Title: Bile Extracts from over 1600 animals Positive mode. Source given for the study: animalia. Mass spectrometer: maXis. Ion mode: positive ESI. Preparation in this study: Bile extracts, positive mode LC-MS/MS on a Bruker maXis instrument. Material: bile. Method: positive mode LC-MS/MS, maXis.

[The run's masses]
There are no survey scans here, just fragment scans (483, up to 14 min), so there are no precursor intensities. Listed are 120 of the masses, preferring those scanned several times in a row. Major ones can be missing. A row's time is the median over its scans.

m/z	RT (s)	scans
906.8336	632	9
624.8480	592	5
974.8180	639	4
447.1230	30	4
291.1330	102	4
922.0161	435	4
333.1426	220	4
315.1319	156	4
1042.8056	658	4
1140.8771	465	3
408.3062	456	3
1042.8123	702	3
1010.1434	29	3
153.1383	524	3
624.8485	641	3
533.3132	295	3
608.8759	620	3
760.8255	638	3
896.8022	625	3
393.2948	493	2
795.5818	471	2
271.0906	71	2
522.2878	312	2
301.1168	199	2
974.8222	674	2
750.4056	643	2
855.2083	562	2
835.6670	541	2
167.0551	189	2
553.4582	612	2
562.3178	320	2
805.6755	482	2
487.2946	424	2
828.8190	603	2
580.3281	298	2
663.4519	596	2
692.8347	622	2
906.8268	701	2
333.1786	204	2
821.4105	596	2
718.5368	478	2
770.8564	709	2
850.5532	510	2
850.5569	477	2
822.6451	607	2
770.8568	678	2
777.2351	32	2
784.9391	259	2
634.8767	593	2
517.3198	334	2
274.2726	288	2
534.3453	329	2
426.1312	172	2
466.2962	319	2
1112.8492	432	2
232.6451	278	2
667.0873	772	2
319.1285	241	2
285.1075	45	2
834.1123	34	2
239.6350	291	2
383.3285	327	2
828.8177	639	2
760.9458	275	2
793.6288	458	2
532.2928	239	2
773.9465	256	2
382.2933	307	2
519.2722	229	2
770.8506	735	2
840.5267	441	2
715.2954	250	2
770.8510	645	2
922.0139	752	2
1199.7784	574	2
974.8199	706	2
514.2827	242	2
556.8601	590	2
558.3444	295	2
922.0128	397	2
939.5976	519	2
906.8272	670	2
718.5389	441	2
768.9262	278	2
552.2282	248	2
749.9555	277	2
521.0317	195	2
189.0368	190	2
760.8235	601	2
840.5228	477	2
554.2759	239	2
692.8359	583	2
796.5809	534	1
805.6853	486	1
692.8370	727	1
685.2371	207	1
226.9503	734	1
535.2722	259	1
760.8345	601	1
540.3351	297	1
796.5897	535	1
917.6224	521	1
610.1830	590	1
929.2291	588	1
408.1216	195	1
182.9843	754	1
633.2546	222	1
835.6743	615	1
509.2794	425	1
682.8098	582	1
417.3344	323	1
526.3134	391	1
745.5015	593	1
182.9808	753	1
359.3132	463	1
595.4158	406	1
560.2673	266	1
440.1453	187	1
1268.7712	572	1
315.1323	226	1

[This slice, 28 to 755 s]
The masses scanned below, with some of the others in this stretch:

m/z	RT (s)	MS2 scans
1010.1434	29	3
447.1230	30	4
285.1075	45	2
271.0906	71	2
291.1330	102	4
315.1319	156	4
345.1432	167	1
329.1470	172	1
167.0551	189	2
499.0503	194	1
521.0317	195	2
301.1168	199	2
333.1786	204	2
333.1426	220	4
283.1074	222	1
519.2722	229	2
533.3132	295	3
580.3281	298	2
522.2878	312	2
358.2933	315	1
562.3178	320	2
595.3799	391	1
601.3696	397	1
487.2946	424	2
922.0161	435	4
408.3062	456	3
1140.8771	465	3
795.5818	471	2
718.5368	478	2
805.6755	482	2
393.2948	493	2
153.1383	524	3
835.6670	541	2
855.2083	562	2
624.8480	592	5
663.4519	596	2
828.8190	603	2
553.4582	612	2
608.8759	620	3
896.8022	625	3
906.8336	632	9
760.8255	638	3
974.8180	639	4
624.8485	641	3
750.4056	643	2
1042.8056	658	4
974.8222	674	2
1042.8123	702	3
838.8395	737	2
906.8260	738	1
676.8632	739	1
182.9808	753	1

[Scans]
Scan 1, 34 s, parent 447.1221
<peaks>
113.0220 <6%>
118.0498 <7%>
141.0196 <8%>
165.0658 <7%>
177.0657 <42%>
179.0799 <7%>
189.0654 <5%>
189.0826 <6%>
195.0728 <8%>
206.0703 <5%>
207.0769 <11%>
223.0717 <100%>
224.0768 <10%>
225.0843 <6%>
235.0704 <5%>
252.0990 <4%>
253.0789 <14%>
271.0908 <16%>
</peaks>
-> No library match. Candidate ion formulas, none certain: C21H23N2O7S+ 0.11. Losses from the precursor: C6H8O6 to 271.0908. Fragments with one fitting formula: 118.0498 C4H8NO3+.

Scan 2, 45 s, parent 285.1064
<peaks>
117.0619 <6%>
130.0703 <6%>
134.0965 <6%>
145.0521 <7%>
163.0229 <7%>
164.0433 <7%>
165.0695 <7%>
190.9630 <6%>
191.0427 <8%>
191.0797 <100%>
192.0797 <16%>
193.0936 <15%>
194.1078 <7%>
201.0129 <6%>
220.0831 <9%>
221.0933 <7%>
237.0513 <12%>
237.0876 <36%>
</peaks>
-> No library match. Candidate ion formulas, none certain: C12H17N2O6+ 0.31. Fragments with one fitting formula: 134.0965 C9H12N+.

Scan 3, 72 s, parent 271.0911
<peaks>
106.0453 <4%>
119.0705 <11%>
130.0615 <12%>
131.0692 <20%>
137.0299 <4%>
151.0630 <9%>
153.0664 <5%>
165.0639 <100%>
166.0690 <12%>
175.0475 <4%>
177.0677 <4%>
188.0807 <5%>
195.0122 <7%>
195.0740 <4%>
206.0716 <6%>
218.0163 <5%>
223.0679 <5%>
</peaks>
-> C11H15N2O6+; most likely C11H14N2O6 as [M+H]+. No structure assigned.
Candidates for C11H14N2O6 [M+H]+, with the chance of each:
- 0.29 O=C(CO)NC(CO)C(O)c1ccc([N+](=O)[O-])cc1
- 0.71 none of these
Peaks:
- 165.0639: C8H9N2O2+
- 153.0664: C7H9N2O2+
- 131.0692: C6H11O3+
- 119.0705: C5H11O3+

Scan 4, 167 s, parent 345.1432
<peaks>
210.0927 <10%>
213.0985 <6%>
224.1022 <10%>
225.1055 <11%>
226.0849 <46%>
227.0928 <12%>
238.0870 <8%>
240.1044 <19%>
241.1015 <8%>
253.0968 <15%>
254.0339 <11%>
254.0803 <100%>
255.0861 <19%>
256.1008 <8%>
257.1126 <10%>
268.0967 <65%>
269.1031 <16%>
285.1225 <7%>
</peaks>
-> C18H21N2O5+; most likely C18H20N2O5 as [M+H]+. No structure assigned.
Peaks:
- 285.1225: C16H17N2O3+
- 268.0967: C16H14NO3+
- 257.1126: C11H17N2O5+
- 254.0803: C15H12NO3+
- 253.0968: C15H13N2O2+
- 238.0870: C15H12NO2+
- 227.0928: C11H15O5+
- 226.0849: C14H12NO2+
- 210.0927: C14H12NO+

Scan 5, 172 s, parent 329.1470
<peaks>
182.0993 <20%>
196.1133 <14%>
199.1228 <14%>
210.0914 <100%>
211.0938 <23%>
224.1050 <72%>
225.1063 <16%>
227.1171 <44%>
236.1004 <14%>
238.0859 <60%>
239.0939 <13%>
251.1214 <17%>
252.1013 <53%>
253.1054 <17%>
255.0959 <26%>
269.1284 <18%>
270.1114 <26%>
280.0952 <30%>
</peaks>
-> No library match. Formula: undetermined. Losses from the precursor: C2H4O2 to 269.1284, C3H9NO2 to 238.0859.

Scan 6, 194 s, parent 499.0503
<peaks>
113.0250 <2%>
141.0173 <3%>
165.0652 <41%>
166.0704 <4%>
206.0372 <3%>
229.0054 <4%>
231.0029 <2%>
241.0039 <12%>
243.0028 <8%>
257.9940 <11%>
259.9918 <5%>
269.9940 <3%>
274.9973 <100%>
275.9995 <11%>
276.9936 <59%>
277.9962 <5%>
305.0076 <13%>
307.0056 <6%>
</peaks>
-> C17H21Cl2N2O11+; most likely C17H20Cl2N2O11 as [M+H]+. No structure assigned. Class: Fatty Acyls.
Candidates for C17H20Cl2N2O11 [M+H]+, with the chance of each:
- 0.22 O=C(NC(CO)C(OC1OC(C(=O)O)C(O)C(O)C1O)c1ccc([N+](=O)[O-])cc1)C(Cl)Cl
- 0.20 Chloramphenicol glucuronide, O=C(NC(COC1OC(C(=O)O)C(O)C(O)C1O)C(O)c1ccc([N+](=O)[O-])cc1)C(Cl)Cl
- 0.58 none of these
Peaks:
- 165.0652: C8H9N2O2+

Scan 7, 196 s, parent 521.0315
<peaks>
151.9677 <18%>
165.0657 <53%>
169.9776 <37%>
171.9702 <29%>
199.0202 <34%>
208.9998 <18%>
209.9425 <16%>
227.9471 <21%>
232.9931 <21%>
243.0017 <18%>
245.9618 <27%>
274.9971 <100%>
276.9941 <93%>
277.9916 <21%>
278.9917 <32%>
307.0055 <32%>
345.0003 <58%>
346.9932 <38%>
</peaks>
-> Appears at about the same time as scan 6, and together they fit one molecule, C17H20Cl2N2O11, as [M+H]+ there and [M+Na]+ here. That would make the ion C17H20Cl2N2NaO11+.
Peaks:
- 227.9471: C5H4Cl2NO5+
- 151.9677: C4H4Cl2NO+

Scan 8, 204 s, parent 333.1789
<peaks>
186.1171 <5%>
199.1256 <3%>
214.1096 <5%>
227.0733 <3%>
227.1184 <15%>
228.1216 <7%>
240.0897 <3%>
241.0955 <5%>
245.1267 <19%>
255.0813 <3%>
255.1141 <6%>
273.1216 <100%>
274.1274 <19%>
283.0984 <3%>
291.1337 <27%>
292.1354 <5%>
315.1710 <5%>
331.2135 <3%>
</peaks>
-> C18H25N2O4+; most likely C18H24N2O4 as [M+H]+. No structure assigned.
Peaks:
- 315.1710: C18H23N2O3+
- 291.1337: C15H19N2O4+
- 273.1216: C15H17N2O3+
- 255.1141: C15H15N2O2+
- 245.1267: C14H17N2O2+
- 227.1184: C14H15N2O+

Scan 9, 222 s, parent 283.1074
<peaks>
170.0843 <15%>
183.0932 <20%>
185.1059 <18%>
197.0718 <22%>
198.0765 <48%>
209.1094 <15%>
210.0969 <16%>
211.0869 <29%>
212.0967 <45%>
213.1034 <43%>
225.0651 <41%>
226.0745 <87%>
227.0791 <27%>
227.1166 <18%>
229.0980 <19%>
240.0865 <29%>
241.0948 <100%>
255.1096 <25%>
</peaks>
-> Composition C16H15N2O3+; not identified further.
Peaks:
- 241.0948: C14H13N2O2+
- 229.0980: C13H13N2O2+
- 227.1166: C14H15N2O+
- 225.0651: C13H9N2O2+
- 213.1034: C13H13N2O+
- 211.0869: C13H11N2O+
- 197.0718: C12H9N2O+
- 185.1059: C12H13N2+
- 183.0932: C12H11N2+

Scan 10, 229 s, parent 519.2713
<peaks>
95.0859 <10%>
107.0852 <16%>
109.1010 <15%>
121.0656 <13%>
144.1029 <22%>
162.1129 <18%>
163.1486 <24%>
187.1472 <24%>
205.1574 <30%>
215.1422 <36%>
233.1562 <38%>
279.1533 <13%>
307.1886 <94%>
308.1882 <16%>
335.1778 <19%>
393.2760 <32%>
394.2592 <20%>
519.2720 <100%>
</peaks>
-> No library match. Formula: undetermined. Fragments with one fitting formula: 163.1486 C12H19+, 144.1029 C7H14NO2+, 95.0859 C7H11+.

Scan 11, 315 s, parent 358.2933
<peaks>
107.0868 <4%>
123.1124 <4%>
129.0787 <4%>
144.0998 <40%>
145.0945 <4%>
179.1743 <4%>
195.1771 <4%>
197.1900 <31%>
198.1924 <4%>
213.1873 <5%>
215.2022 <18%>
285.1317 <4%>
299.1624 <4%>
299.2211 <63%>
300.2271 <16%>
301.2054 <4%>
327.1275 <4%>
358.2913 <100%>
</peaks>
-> Composition C20H40NO4+; not identified further.
Peaks:
- 358.2913: C20H40NO4+ precursor
- 299.2211: C17H31O4+
- 215.2022: C13H27O2+
- 197.1900: C13H25O+
- 107.0868: C8H11+

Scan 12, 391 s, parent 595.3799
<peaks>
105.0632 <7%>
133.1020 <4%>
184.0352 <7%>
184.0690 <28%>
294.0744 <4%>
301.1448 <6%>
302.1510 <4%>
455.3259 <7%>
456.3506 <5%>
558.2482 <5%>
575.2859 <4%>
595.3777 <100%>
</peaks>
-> Composition C31H56NaO9+; not identified further. Class: Benzene and substituted derivatives. Another ion of the same compound would help confirm this.
Peaks:
- 595.3777: C31H56NaO9+ precursor
- 301.1448: C18H21O4+
- 133.1020: C10H13+

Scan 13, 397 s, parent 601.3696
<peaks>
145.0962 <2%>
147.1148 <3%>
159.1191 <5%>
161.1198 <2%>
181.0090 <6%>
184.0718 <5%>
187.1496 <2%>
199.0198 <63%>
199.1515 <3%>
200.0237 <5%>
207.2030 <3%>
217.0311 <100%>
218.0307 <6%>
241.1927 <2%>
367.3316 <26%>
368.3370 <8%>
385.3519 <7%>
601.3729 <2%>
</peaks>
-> C33H54NaO8+; most likely C33H54O8 as [M+Na]+. No structure assigned.
Peaks:
- 601.3729: C33H54NaO8+ precursor
- 217.0311: C6H10NaO7+
- 199.0198: C6H8NaO6+
- 181.0090: C6H6NaO5+

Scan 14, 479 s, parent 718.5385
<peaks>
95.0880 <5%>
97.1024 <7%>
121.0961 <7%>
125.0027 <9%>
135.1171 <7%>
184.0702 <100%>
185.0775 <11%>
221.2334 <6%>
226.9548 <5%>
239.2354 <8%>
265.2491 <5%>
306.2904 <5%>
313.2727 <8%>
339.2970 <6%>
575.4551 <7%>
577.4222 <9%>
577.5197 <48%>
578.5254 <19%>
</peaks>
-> Composition C39H77NO8P+; not identified further.

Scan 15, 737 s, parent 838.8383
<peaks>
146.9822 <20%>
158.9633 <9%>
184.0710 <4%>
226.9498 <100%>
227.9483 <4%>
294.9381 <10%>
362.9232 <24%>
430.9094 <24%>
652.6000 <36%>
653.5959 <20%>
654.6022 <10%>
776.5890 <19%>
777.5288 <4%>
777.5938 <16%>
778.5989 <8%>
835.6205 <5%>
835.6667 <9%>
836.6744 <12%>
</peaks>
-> Reads as salt cluster ion. This scan alone may not settle the call.

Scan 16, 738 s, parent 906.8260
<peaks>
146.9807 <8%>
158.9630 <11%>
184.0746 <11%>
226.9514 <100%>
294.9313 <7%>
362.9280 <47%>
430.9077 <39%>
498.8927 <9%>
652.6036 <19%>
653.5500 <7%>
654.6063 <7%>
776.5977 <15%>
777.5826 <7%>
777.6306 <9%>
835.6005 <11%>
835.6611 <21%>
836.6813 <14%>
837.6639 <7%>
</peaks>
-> Reads as salt cluster ion. This scan alone may not settle the call.

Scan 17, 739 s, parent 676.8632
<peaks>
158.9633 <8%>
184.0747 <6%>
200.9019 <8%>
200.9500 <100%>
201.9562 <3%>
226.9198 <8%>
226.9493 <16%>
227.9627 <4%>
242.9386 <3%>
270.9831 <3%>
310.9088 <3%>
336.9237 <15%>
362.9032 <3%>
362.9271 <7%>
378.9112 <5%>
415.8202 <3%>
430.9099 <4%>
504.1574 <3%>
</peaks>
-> Reads as inorganic or metal-containing ion.

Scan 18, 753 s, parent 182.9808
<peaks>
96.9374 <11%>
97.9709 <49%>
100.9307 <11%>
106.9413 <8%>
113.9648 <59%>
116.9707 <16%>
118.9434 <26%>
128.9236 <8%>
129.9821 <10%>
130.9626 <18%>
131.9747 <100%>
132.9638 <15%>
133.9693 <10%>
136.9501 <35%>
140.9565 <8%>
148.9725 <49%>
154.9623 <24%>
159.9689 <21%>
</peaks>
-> Reads as inorganic or metal-containing ion.

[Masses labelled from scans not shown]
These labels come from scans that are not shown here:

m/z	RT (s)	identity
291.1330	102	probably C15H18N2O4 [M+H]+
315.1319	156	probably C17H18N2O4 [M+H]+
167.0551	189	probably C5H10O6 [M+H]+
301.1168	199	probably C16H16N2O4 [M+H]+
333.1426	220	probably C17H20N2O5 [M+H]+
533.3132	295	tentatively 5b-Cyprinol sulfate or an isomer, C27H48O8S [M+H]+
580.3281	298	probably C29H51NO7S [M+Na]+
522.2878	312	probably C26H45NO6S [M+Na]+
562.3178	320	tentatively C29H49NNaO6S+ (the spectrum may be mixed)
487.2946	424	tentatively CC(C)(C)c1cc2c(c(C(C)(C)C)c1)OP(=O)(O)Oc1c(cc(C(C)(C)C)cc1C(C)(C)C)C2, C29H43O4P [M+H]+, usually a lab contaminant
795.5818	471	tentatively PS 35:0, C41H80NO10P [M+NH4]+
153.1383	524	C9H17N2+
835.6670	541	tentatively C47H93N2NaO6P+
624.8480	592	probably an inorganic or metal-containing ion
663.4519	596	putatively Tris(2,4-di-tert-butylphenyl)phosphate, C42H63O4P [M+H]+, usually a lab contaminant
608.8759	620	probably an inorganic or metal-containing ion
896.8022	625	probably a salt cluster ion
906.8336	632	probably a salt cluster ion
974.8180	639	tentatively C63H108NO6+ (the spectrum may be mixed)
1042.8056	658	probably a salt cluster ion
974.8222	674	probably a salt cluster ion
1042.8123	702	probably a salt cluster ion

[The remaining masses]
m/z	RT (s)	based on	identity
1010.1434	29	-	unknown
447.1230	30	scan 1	unknown
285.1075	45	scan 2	unknown
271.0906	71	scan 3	probably C11H14N2O6 [M+H]+
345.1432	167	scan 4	probably C18H20N2O5 [M+H]+
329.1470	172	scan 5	unknown
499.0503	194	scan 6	probably C17H20Cl2N2O11 [M+H]+
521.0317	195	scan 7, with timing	probably [M+Na]+ of the molecule that gives 499.0503 (C17H20Cl2N2O11)
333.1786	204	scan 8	probably C18H24N2O4 [M+H]+
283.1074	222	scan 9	C16H15N2O3+
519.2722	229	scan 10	unknown
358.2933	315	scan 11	C20H40NO4+
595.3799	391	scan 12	probably C31H56NaO9+
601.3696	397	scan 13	probably C33H54O8 [M+Na]+
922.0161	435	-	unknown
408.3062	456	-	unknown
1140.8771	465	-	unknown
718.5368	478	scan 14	probably C39H77NO8P+
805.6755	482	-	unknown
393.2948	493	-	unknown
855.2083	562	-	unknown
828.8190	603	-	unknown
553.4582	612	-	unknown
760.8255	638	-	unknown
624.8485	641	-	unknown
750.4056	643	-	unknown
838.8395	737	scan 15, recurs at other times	probably a salt cluster ion (perhaps background, or a peak's tail)
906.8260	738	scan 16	probably a salt cluster ion
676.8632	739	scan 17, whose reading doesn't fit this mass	unknown
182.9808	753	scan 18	probably an inorganic or metal-containing ion

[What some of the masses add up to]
- At 194 s, 2 masses probably come from one molecule, C17H20Cl2N2O11: 499.0503 [M+H]+ and 521.0317 [M+Na]+.